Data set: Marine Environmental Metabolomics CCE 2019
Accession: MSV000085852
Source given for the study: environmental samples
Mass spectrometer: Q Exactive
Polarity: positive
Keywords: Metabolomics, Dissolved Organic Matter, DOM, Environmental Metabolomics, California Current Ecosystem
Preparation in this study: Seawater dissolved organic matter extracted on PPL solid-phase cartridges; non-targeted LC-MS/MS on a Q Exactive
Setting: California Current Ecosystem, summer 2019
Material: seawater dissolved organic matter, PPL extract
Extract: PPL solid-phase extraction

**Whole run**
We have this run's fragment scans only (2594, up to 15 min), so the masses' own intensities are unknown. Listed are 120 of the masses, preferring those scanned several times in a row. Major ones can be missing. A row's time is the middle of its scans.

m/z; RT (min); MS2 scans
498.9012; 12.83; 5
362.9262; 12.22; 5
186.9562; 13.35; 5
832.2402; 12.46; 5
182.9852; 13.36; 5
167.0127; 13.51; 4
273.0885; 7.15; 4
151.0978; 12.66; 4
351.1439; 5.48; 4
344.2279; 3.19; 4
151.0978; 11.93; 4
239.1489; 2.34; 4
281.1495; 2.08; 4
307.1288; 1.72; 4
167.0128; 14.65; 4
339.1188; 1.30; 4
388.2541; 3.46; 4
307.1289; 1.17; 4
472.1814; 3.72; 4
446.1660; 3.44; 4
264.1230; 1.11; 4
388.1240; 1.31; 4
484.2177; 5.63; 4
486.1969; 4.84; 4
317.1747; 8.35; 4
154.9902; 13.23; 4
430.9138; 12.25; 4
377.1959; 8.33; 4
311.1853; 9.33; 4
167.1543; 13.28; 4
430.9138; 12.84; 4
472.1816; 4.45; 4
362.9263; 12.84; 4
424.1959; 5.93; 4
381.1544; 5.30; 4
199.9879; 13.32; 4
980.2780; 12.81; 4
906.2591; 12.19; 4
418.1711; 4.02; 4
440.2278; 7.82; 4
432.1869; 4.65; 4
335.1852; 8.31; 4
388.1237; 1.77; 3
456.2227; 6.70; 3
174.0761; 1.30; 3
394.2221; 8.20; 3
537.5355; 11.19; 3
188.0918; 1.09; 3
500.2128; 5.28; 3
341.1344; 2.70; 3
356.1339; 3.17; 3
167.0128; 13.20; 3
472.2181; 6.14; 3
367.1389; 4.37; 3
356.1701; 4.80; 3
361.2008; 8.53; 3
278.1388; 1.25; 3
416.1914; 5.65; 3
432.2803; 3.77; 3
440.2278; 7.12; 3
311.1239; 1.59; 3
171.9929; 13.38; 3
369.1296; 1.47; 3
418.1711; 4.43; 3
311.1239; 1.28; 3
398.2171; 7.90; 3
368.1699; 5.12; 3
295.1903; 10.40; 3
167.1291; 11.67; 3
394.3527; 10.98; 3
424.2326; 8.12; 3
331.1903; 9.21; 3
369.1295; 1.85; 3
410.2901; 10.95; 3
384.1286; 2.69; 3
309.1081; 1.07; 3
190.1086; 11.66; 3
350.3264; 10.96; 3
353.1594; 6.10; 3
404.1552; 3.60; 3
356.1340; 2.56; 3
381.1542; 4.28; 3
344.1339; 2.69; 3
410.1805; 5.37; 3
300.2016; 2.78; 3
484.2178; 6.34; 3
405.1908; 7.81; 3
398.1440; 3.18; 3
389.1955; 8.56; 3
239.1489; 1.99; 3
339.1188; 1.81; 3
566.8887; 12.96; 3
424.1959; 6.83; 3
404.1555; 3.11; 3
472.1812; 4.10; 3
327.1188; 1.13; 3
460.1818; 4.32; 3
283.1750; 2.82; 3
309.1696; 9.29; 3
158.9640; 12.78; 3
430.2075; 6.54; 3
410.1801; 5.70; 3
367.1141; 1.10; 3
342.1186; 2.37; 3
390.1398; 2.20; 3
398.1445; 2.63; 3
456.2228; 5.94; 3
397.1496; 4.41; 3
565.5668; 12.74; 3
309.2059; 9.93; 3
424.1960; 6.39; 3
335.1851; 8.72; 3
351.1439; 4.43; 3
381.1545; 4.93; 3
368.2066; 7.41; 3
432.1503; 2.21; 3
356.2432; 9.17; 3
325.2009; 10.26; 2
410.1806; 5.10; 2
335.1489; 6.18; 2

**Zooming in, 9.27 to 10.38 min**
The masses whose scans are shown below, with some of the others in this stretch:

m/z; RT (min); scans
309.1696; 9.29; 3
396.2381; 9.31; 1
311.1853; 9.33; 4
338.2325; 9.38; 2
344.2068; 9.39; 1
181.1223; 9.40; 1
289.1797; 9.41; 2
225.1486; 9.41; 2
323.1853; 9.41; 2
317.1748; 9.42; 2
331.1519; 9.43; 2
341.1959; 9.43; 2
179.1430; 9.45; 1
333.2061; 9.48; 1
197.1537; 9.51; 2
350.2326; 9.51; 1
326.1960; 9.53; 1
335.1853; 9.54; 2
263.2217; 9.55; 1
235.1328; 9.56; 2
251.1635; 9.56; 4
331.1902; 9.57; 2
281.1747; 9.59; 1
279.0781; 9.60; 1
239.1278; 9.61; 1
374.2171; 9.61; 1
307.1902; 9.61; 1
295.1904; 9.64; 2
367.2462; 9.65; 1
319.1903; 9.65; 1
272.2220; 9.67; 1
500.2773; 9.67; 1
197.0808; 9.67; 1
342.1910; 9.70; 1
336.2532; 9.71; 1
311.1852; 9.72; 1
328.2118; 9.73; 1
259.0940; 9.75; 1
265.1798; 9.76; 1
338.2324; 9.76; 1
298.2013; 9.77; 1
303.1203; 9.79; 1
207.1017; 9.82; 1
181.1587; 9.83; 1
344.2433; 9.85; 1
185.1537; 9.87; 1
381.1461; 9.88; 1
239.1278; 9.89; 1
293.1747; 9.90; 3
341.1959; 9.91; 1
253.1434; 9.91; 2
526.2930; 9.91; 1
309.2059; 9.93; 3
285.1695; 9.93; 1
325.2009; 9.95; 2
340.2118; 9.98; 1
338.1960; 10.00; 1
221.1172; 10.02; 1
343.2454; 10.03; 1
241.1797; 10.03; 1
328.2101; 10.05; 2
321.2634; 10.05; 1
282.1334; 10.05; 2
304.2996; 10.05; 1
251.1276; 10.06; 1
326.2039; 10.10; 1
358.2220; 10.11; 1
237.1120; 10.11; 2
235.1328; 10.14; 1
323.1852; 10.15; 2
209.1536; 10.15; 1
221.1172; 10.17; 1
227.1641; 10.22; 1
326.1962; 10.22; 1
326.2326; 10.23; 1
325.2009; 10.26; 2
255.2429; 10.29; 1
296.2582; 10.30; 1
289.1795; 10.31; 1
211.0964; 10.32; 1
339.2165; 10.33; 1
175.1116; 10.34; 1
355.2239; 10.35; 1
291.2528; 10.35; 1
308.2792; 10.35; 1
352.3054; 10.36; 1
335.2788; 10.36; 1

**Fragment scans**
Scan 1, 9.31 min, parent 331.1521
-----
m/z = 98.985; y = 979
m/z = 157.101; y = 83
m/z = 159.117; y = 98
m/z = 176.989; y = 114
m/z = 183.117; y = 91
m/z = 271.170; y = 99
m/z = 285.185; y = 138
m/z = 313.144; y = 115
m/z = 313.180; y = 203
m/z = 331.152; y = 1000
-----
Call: Mass differences fit H2O to 313.144.

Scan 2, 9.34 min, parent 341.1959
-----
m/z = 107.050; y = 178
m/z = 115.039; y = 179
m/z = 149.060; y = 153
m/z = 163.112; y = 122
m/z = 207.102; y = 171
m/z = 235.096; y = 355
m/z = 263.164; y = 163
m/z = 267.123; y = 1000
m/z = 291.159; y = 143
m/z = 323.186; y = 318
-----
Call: Ion C18H29O6+, likely [M+H]+ of C18H28O6; structure open.
Annotated peaks:
  323.186 C18H27O5+ (loss of H2O)
  291.159 C17H23O4+
  267.123 C14H19O5+ (loss of C4H10O)
  263.164 C16H23O3+ (loss of C2H6O3)
  207.102 C12H15O3+
  163.112 C11H15O+
  149.060 C9H9O2+
  115.039 C5H7O3+
  107.050 C7H7O+

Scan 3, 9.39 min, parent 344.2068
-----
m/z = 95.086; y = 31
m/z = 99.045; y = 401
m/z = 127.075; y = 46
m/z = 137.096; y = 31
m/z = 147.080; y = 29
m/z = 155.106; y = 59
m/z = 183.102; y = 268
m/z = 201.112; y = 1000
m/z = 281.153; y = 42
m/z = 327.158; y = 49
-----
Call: The ion is C17H30NO6+.
Annotated peaks:
  201.112 C10H17O4+
  183.102 C10H15O3+
  155.106 C9H15O2+
  127.075 C7H11O2+
  99.045 C5H7O2+

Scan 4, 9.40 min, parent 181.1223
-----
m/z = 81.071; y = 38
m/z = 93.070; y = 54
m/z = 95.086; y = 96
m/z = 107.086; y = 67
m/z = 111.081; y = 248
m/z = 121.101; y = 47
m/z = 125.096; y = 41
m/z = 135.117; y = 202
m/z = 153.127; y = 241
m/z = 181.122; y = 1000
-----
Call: The ion is C11H17O2+.
Annotated peaks:
  181.122 precursor
  153.127 C10H17O+ (loss of CO)
  135.117 C10H15+ (loss of CH2O2)
  125.096 C8H13O+ (loss of C3H4O)
  121.101 C9H13+ (loss of C2H4O2)
  111.081 C7H11O+ (loss of C4H6O)
  107.086 C8H11+ (loss of C3H6O2)
  95.086 C7H11+ (loss of C4H6O2)
  93.070 C7H9+ (loss of C4H8O2)
  81.071 C6H9+

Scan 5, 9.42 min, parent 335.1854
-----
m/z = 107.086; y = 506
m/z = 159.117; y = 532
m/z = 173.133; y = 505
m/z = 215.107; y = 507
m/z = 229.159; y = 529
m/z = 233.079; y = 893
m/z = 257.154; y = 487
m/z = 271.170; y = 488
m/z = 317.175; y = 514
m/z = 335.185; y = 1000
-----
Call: Ion C19H27O5+, likely [M+H]+ of C19H26O5; structure open.
Annotated peaks:
  335.185 precursor
  317.175 C19H25O4+ (loss of H2O)
  271.170 C18H23O2+ (loss of CH2O2 + H2O)
  257.154 C17H21O2+ (loss of C2H6O3)
  229.159 C16H21O+
  215.107 C14H15O2+
  173.133 C13H17+
  159.117 C12H15+
  107.086 C8H11+

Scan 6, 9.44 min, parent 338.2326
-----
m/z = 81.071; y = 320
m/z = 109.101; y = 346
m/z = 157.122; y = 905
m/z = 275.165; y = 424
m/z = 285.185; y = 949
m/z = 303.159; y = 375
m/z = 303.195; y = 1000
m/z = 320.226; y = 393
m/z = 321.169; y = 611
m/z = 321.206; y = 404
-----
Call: Ion C19H32NO4+, likely [M+NH4]+ of C19H28O4; structure open.
Annotated peaks:
  275.165 C17H23O3+
  157.122 C9H17O2+
  109.101 C8H13+
  81.071 C6H9+

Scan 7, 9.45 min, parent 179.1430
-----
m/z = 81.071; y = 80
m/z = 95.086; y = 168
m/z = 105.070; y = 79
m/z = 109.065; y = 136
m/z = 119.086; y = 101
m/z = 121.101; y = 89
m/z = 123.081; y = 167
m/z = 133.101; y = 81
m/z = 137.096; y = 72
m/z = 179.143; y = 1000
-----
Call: The ion is C12H19O+.
Annotated peaks:
  179.143 precursor
  137.096 C9H13O+ (loss of C3H6)
  133.101 C10H13+ (loss of C2H6O)
  123.081 C8H11O+ (loss of C4H8)
  121.101 C9H13+ (loss of C3H6O)
  119.086 C9H11+ (loss of C3H8O)
  109.065 C7H9O+ (loss of C5H10)
  105.070 C8H9+ (loss of C4H10O)
  95.086 C7H11+ (loss of C5H8O)
  81.071 C6H9+ (loss of C6H10O)

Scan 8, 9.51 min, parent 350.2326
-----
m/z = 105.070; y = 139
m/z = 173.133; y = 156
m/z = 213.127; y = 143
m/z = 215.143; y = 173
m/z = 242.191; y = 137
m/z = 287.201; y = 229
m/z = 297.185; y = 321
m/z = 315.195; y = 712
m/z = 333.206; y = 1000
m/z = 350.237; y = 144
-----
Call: Ion C20H32NO4+, likely [M+NH4]+ of C20H28O4; structure open.
Annotated peaks:
  350.237 precursor
  297.185 C20H25O2+ (loss of 2 H2O + NH3)
  287.201 C19H27O2+ (loss of CH5NO2)
  242.191 C17H24N+
  215.143 C15H19O+
  173.133 C13H17+
  105.070 C8H9+

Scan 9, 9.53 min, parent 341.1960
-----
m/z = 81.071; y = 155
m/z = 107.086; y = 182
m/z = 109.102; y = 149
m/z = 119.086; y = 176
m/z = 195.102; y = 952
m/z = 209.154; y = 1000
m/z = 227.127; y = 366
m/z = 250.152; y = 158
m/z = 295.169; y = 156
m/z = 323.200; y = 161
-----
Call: Ion C18H29O6+, likely [M+H]+ of C18H28O6; structure open.
Annotated peaks:
  209.154 C13H21O2+
  195.102 C11H15O3+
  119.086 C9H11+
  109.102 C8H13+
  107.086 C8H11+
  81.071 C6H9+

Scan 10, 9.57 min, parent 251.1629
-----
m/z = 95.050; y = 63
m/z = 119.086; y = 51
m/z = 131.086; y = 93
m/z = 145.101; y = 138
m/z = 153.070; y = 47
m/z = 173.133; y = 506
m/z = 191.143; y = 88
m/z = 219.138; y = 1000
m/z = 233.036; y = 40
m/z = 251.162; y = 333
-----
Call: Mass differences fit CH4O to 219.138. Fragments with one fitting formula: 173.133 C13H17+, 145.101 C11H13+, 131.086 C10H11+, 119.086 C9H11+, 95.050 C6H7O+.

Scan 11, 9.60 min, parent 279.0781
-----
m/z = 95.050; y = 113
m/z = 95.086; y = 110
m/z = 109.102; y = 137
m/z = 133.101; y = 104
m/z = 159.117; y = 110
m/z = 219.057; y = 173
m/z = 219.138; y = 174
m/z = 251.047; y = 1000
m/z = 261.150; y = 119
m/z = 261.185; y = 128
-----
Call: Tentative formulas, best first: C14H16O4P+ 0.53. Top candidate: [M+H]+ of C14H15O4P. Assuming C14H16O4P+: assigned product ions: 251.047 C12H12O4P+, 159.117 C12H15+, 133.101 C10H13+, 109.102 C8H13+, 95.086 C7H11+, 95.050 C6H7O+. Mass differences fit C2H4 to 251.047, C2H4O2 to 219.057.

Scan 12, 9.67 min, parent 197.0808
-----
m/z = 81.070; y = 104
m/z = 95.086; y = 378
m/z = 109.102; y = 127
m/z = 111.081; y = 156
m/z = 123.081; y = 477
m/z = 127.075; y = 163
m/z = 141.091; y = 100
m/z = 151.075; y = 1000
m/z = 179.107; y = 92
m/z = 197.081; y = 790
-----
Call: Ion C10H13O4+, likely [M+H]+ of C10H12O4; structure open.
Annotated peaks:
  197.081 precursor
  151.075 C9H11O2+ (loss of CH2O2)
  141.091 C8H13O2+ (loss of C2O2)
  127.075 C7H11O2+ (loss of C3H2O2)
  123.081 C8H11O+ (loss of C2H2O3)
  111.081 C7H11O+ (loss of C3H2O3)
  109.102 C8H13+ (loss of C2O4)
  95.086 C7H11+
  81.070 C6H9+

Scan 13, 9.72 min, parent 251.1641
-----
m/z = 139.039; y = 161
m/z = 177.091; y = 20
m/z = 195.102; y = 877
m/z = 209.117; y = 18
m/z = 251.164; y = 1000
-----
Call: [M+H]+ of C15H22O3; best candidate, uncertain: 3,5-Di-Tert-Butyl-4-Hydroxybenzoic Acid, CC(C)(C)c1cc(C(=O)O)cc(C(C)(C)C)c1O. Class: Benzene and substituted derivatives.
Annotated peaks:
  251.164 precursor
  195.102 C11H15O3+ (loss of C4H8)
  139.039 C7H7O3+
Chance of each structure for C15H22O3 [M+H]+:
  3,5-Di-Tert-Butyl-4-Hydroxybenzoic Acid, CC(C)(C)c1cc(C(=O)O)cc(C(C)(C)C)c1O: 0.57
  something else: 0.43

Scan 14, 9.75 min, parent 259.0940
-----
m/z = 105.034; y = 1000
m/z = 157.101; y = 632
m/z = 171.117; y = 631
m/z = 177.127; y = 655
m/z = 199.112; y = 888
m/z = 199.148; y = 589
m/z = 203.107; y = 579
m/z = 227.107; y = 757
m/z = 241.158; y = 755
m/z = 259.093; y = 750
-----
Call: Ion C13H16NaO4+, likely [M+Na]+ of C13H16O4; structure open. Class: Benzene and substituted derivatives. This ion alone may not settle the call.
Annotated peaks:
  259.093 precursor
  157.101 C12H13+
  105.034 C7H5O+

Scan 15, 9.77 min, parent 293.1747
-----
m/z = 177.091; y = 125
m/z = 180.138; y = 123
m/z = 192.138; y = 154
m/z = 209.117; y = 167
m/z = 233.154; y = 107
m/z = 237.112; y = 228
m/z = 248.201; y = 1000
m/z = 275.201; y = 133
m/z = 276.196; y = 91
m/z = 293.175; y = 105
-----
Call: The ion is C17H25O4+. Some main peaks are unassigned, so the spectrum may be mixed.

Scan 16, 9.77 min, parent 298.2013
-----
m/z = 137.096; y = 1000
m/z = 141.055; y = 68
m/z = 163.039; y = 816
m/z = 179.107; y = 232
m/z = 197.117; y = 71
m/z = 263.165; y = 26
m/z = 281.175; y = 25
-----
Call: Ion C16H28NO4+, likely [M+NH4]+ of C16H24O4; structure open.
Annotated peaks:
  197.117 C11H17O3+
  179.107 C11H15O2+
  163.039 C9H7O3+
  141.055 C7H9O3+
  137.096 C9H13O+

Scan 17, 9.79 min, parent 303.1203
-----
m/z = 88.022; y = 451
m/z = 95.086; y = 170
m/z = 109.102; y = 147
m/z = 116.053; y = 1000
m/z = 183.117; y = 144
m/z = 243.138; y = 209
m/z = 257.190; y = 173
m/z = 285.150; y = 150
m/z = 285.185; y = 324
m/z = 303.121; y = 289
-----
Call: The ion is C15H20NaO5+. A better scan would help confirm this.

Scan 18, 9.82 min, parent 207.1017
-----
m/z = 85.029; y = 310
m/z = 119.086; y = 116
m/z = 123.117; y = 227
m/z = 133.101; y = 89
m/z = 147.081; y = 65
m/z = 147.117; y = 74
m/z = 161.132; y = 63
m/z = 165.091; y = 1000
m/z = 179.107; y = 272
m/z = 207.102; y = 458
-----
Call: The ion is C12H15O3+.
Annotated peaks:
  207.102 precursor
  179.107 C11H15O2+ (loss of CO)
  165.091 C10H13O2+ (loss of C2H2O)
  147.081 C10H11O+ (loss of C2H4O2)
  133.101 C10H13+ (loss of C2H2O3)
  123.117 C9H15+ (loss of C3O3)
  119.086 C9H11+ (loss of C3H4O3)
  85.029 C4H5O2+

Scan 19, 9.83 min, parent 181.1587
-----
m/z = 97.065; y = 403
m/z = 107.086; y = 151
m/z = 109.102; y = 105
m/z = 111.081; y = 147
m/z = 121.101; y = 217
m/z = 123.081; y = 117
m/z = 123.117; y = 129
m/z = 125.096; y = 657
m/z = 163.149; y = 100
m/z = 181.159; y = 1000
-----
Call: The ion is C12H21O+.
Annotated peaks:
  181.159 precursor
  163.149 C12H19+ (loss of H2O)
  125.096 C8H13O+ (loss of C4H8)
  123.117 C9H15+ (loss of C3H6O)
  123.081 C8H11O+ (loss of C4H10)
  121.101 C9H13+ (loss of C3H8O)
  111.081 C7H11O+ (loss of C5H10)
  109.102 C8H13+ (loss of C4H8O)
  107.086 C8H11+ (loss of C4H10O)
  97.065 C6H9O+ (loss of C6H12)

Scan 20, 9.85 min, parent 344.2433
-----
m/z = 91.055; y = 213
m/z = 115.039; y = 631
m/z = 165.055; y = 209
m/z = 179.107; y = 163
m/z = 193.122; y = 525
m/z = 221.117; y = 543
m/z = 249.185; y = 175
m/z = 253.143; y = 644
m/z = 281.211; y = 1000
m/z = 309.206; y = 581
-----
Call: Ion C18H34NO5+, likely [M+NH4]+ of C18H30O5; structure open.
Annotated peaks:
  309.206 C18H29O4+ (loss of H2O + NH3)
  281.211 C17H29O3+ (loss of CH5NO2)
  249.185 C16H25O2+
  179.107 C11H15O2+
  165.055 C9H9O3+
  115.039 C5H7O3+
  91.055 C7H7+

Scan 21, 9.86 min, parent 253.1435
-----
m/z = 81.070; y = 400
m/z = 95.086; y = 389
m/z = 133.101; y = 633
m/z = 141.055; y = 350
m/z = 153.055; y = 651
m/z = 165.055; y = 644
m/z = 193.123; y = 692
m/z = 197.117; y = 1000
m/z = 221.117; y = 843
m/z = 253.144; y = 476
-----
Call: Ion C14H21O4+, likely [M+H]+ of C14H20O4; structure open.
Annotated peaks:
  253.144 precursor
  221.117 C13H17O3+ (loss of CH4O)
  197.117 C11H17O3+ (loss of C3H4O)
  193.123 C12H17O2+ (loss of C2H4O2)
  165.055 C9H9O3+ (loss of C5H12O)
  153.055 C8H9O3+
  141.055 C7H9O3+
  133.101 C10H13+
  95.086 C7H11+
  81.070 C6H9+

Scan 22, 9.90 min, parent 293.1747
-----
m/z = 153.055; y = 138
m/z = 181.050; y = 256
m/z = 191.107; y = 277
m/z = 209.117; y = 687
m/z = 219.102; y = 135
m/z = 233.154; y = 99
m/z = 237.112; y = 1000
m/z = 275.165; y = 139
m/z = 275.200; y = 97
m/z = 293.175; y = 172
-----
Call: Ion C17H25O4+, likely [M+H]+ of C17H24O4; structure open.
Annotated peaks:
  293.175 precursor
  275.165 C17H23O3+ (loss of H2O)
  237.112 C13H17O4+ (loss of C4H8)
  233.154 C15H21O2+ (loss of C2H4O2)
  219.102 C13H15O3+ (loss of C4H10O)
  209.117 C12H17O3+ (loss of C5H8O)
  191.107 C12H15O2+
  181.050 C9H9O4+
  153.055 C8H9O3+

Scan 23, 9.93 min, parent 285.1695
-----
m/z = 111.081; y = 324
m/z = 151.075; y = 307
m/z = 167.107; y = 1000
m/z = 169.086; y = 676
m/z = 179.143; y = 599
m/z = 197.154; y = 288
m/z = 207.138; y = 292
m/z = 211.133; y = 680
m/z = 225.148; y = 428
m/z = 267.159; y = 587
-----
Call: Ion C15H25O5+, likely [M+H]+ of C15H24O5; structure open.
Annotated peaks:
  211.133 C12H19O3+ (loss of C3H6O2)
  207.138 C13H19O2+ (loss of C2H6O3)
  197.154 C12H21O2+ (loss of C3H4O3)
  179.143 C12H19O+
  169.086 C9H13O3+
  167.107 C10H15O2+
  151.075 C9H11O2+
  111.081 C7H11O+

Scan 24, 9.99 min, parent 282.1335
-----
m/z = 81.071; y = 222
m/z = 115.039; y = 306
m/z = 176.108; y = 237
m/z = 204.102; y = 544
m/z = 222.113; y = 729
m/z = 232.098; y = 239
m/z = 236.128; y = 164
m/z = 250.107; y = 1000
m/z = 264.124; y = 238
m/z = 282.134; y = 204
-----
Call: The ion is C14H20NO5+.
Annotated peaks:
  282.134 precursor
  264.124 C14H18NO4+ (loss of H2O)
  250.107 C13H16NO4+ (loss of CH4O)
  236.128 C13H18NO3+ (loss of CH2O2)
  232.098 C13H14NO3+
  222.113 C12H16NO3+ (loss of C2H4O2)
  204.102 C12H14NO2+ (loss of C2H6O3)
  176.108 C11H14NO+
  115.039 C5H7O3+
  81.071 C6H9+

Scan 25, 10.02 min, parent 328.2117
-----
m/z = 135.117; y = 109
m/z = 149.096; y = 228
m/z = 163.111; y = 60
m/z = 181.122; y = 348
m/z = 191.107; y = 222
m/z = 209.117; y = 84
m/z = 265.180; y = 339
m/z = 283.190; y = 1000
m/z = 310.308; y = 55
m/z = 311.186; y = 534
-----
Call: Ion C17H30NO5+, likely [M+NH4]+ of C17H26O5; structure open.
Annotated peaks:
  311.186 C17H27O5+ (loss of NH3)
  283.190 C16H27O4+ (loss of CH3NO)
  265.180 C16H25O3+ (loss of CH5NO2)
  181.122 C11H17O2+
  163.111 C11H15O+
  149.096 C10H13O+
  135.117 C10H15+

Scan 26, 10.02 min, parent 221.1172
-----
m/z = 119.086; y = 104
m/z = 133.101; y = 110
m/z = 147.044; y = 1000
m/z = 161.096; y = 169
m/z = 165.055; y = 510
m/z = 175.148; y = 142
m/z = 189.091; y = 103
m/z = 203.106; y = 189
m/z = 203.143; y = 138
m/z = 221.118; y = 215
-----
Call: The ion is C13H17O3+.
Annotated peaks:
  221.118 precursor
  203.106 C13H15O2+ (loss of H2O)
  189.091 C12H13O2+ (loss of CH4O)
  165.055 C9H9O3+ (loss of C4H8)
  161.096 C11H13O+ (loss of C2H4O2)
  147.044 C9H7O2+ (loss of C4H10O)
  133.101 C10H13+ (loss of C3H4O3)
  119.086 C9H11+

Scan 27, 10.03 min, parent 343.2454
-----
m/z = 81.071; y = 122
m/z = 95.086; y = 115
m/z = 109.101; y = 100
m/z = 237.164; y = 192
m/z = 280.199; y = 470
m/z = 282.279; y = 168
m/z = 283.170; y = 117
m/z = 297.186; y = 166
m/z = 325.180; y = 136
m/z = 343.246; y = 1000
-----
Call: The ion is C17H36NaO5+. This ion alone may not settle the call.

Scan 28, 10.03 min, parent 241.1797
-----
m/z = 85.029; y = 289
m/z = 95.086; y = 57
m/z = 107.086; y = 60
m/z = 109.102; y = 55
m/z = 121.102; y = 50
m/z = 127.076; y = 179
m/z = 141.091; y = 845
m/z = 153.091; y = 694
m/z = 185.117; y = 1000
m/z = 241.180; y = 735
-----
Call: Ion C14H25O3+, likely [M+H]+ of C14H24O3; structure open.
Annotated peaks:
  241.180 precursor
  185.117 C10H17O3+ (loss of C4H8)
  153.091 C9H13O2+ (loss of C5H12O)
  141.091 C8H13O2+
  127.076 C7H11O2+
  121.102 C9H13+
  109.102 C8H13+
  107.086 C8H11+
  95.086 C7H11+
  85.029 C4H5O2+

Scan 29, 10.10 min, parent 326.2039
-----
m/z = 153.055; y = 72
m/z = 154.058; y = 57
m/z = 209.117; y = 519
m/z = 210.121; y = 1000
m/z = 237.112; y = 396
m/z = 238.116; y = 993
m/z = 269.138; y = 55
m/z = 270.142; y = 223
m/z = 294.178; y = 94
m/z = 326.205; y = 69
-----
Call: Mass differences fit C4H8 to 270.142.

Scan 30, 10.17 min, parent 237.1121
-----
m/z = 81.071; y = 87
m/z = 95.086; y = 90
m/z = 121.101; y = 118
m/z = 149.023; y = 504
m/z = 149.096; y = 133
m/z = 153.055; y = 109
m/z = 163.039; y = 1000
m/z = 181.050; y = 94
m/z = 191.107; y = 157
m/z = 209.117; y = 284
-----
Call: The ion is C13H17O4+. Class: Benzene and substituted derivatives.
Annotated peaks:
  209.117 C12H17O3+ (loss of CO)
  191.107 C12H15O2+ (loss of CH2O2)
  181.050 C9H9O4+ (loss of C4H8)
  163.039 C9H7O3+ (loss of C4H10O)
  153.055 C8H9O3+ (loss of C5H8O)
  149.096 C10H13O+ (loss of C3H4O3)
  149.023 C8H5O3+ (loss of C5H12O)
  121.101 C9H13+
  95.086 C7H11+
  81.071 C6H9+

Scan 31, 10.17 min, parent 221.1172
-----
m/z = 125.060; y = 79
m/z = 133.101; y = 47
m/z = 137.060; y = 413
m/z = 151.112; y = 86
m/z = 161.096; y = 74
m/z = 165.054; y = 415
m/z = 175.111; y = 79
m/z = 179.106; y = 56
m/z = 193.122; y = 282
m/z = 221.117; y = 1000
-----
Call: The ion is C13H17O3+.
Annotated peaks:
  221.117 precursor
  193.122 C12H17O2+ (loss of CO)
  179.106 C11H15O2+ (loss of C2H2O)
  175.111 C12H15O+ (loss of CH2O2)
  165.054 C9H9O3+ (loss of C4H8)
  161.096 C11H13O+ (loss of C2H4O2)
  151.112 C10H15O+ (loss of C3H2O2)
  137.060 C8H9O2+ (loss of C5H8O)
  133.101 C10H13+ (loss of C3H4O3)
  125.060 C7H9O2+ (loss of C6H8O)

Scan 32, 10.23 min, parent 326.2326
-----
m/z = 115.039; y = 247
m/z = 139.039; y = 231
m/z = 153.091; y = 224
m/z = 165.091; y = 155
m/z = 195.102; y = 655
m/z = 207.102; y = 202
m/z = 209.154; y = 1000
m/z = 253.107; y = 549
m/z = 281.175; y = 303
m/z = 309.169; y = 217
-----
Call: The ion is C18H32NO4+.
Annotated peaks:
  281.175 C16H25O4+ (loss of C2H7N)
  209.154 C13H21O2+
  195.102 C11H15O3+
  165.091 C10H13O2+
  153.091 C9H13O2+
  139.039 C7H7O3+
  115.039 C5H7O3+

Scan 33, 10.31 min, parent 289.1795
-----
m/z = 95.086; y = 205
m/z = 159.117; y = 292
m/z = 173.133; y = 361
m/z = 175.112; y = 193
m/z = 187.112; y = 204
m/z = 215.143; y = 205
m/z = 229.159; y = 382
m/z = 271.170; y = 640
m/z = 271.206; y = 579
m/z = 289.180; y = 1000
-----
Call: The ion is C18H25O3+.
Annotated peaks:
  289.180 precursor
  271.170 C18H23O2+ (loss of H2O)
  229.159 C16H21O+ (loss of C2H4O2)
  215.143 C15H19O+ (loss of C3H6O2)
  187.112 C13H15O+
  175.112 C12H15O+
  173.133 C13H17+
  159.117 C12H15+
  95.086 C7H11+

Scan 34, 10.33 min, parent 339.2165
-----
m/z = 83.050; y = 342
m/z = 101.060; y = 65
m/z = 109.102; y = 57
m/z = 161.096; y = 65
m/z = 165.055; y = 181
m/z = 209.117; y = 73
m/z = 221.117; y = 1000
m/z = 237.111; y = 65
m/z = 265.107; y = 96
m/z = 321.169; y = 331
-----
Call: Ion C19H31O5+, likely [M+H]+ of C19H30O5; structure open.
Annotated peaks:
  221.117 C13H17O3+
  165.055 C9H9O3+
  161.096 C11H13O+
  109.102 C8H13+
  101.060 C5H9O2+
  83.050 C5H7O+

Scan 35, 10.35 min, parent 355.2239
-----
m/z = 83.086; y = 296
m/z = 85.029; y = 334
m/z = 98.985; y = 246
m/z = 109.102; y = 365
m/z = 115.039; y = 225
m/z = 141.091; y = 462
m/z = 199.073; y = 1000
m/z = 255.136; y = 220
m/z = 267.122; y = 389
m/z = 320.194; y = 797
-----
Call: Ion C16H36O6P+, likely [M+H]+ of C16H35O6P; structure open. A better scan would help confirm this.
Annotated peaks:
  255.136 C10H24O5P+
  199.073 C6H16O5P+
  141.091 C8H13O2+
  115.039 C5H7O3+
  109.102 C8H13+
  98.985 H4O4P+
  85.029 C4H5O2+
  83.086 C6H11+
Chance of each structure for C16H35O6P [M+H]+:
  CCCCOCCOP(=O)(OCCCC)OCCOCCCC (in silico): 0.15
  something else: 0.85

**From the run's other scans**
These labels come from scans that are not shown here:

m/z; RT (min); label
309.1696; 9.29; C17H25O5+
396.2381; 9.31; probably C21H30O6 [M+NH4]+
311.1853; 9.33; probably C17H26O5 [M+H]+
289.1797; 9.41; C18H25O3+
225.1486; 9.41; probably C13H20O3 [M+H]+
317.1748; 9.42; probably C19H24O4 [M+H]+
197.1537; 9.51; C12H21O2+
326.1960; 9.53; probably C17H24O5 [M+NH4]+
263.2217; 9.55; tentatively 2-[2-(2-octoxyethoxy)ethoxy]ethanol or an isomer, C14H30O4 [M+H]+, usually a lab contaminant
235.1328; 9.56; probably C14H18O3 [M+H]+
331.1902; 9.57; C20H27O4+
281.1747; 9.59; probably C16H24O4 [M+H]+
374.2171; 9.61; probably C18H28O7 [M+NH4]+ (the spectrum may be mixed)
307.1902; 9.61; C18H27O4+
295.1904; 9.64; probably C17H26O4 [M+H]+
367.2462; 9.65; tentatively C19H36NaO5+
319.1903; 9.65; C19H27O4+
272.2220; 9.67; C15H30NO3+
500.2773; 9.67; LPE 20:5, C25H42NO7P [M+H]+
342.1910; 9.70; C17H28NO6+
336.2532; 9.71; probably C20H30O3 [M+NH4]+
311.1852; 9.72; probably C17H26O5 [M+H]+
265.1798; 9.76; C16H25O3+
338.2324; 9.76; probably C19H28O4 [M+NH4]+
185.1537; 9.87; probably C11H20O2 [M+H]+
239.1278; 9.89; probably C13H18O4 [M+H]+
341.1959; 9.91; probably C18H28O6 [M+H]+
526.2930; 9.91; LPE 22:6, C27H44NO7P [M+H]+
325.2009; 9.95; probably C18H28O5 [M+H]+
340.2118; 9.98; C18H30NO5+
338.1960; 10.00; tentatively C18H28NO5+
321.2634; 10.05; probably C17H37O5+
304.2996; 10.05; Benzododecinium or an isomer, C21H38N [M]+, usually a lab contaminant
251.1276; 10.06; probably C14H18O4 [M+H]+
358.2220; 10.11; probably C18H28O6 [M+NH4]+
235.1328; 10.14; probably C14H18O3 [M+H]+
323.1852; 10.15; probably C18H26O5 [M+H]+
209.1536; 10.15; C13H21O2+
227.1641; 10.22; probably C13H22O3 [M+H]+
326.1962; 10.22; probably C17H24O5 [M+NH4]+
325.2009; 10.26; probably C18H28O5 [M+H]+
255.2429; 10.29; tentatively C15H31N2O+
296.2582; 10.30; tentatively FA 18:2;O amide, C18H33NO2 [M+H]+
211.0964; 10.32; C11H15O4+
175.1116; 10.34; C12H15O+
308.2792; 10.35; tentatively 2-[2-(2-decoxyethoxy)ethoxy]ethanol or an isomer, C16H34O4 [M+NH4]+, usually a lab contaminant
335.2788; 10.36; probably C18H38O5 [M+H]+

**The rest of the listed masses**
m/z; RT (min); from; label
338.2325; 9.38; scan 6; probably C19H28O4 [M+NH4]+
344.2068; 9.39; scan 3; C17H30NO6+
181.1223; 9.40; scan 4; C11H17O2+
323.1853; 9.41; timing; probably [M+H-H2O]+ of the molecule that gives 341.1959 (C18H28O6)
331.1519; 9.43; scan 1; unassigned
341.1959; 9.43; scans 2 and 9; probably C18H28O6 [M+H]+
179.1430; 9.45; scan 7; C12H19O+
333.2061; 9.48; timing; probably [M+H]+ of the molecule that gives 350.2326 (C20H28O4)
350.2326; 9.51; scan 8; probably C20H28O4 [M+NH4]+
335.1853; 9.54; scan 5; probably C19H26O5 [M+H]+
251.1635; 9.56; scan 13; tentatively 3,5-Di-Tert-Butyl-4-Hydroxybenzoic Acid, C15H22O3 [M+H]+, usually a lab contaminant
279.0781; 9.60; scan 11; unassigned
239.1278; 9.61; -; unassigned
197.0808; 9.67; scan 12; probably C10H12O4 [M+H]+
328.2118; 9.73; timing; probably [M+NH4]+ of the molecule that gives 311.1852 (C17H26O5)
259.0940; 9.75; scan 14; probably C13H16O4 [M+Na]+
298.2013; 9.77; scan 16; probably C16H24O4 [M+NH4]+
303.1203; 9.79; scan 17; probably C15H20NaO5+
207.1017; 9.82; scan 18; C12H15O3+
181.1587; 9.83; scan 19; C12H21O+
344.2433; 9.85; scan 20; probably C18H30O5 [M+NH4]+
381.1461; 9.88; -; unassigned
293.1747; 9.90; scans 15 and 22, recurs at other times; probably C17H24O4 [M+H]+ (perhaps background, or a peak's tail)
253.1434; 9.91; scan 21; probably C14H20O4 [M+H]+
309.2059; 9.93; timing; probably [M+H-H2O]+ of the molecule that gives 344.2433 (C18H30O5)
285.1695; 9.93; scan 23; probably C15H24O5 [M+H]+
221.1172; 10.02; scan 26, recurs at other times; C13H17O3+ (perhaps background, or a peak's tail)
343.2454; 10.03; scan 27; probably C17H36NaO5+
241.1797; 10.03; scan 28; probably C14H24O3 [M+H]+
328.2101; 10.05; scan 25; probably C17H26O5 [M+NH4]+
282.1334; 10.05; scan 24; C14H20NO5+
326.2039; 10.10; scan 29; unassigned
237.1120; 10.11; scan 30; C13H17O4+
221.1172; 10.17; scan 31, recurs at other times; C13H17O3+ (perhaps background, or a peak's tail)
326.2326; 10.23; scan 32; C18H32NO4+
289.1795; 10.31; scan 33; C18H25O3+
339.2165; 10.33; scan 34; probably C19H30O5 [M+H]+
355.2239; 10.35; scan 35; probably C16H35O6P [M+H]+
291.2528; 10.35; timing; probably [M+H]+ of the molecule that gives 308.2792 (tentatively 2-[2-(2-decoxyethoxy)ethoxy]ethanol or an isomer), usually a lab contaminant
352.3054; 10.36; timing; probably [M+NH4]+ of the molecule that gives 335.2788 (C18H38O5)

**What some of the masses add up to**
- At 9.43 min, 2 masses probably come from one molecule, C18H28O6: 341.1959 [M+H]+ and 323.1853 [M+H-H2O]+.
- At 9.51 min, 2 masses probably come from one molecule, C20H28O4: 350.2326 [M+NH4]+ and 333.2061 [M+H]+.
- At 9.72 min, 2 masses probably come from one molecule, C17H26O5: 311.1852 [M+H]+ and 328.2118 [M+NH4]+.
- At 9.85 min, 2 masses probably come from one molecule, C18H30O5: 344.2433 [M+NH4]+ and 309.2059 [M+H-H2O]+.
- At 10.35 min, 2 masses probably come from one molecule, tentatively 2-[2-(2-decoxyethoxy)ethoxy]ethanol or an isomer (C16H34O4), usually a lab contaminant: 308.2792 [M+NH4]+ and 291.2528 [M+H]+.
- At 10.36 min, 2 masses probably come from one molecule, C18H38O5: 335.2788 [M+H]+ and 352.3054 [M+NH4]+.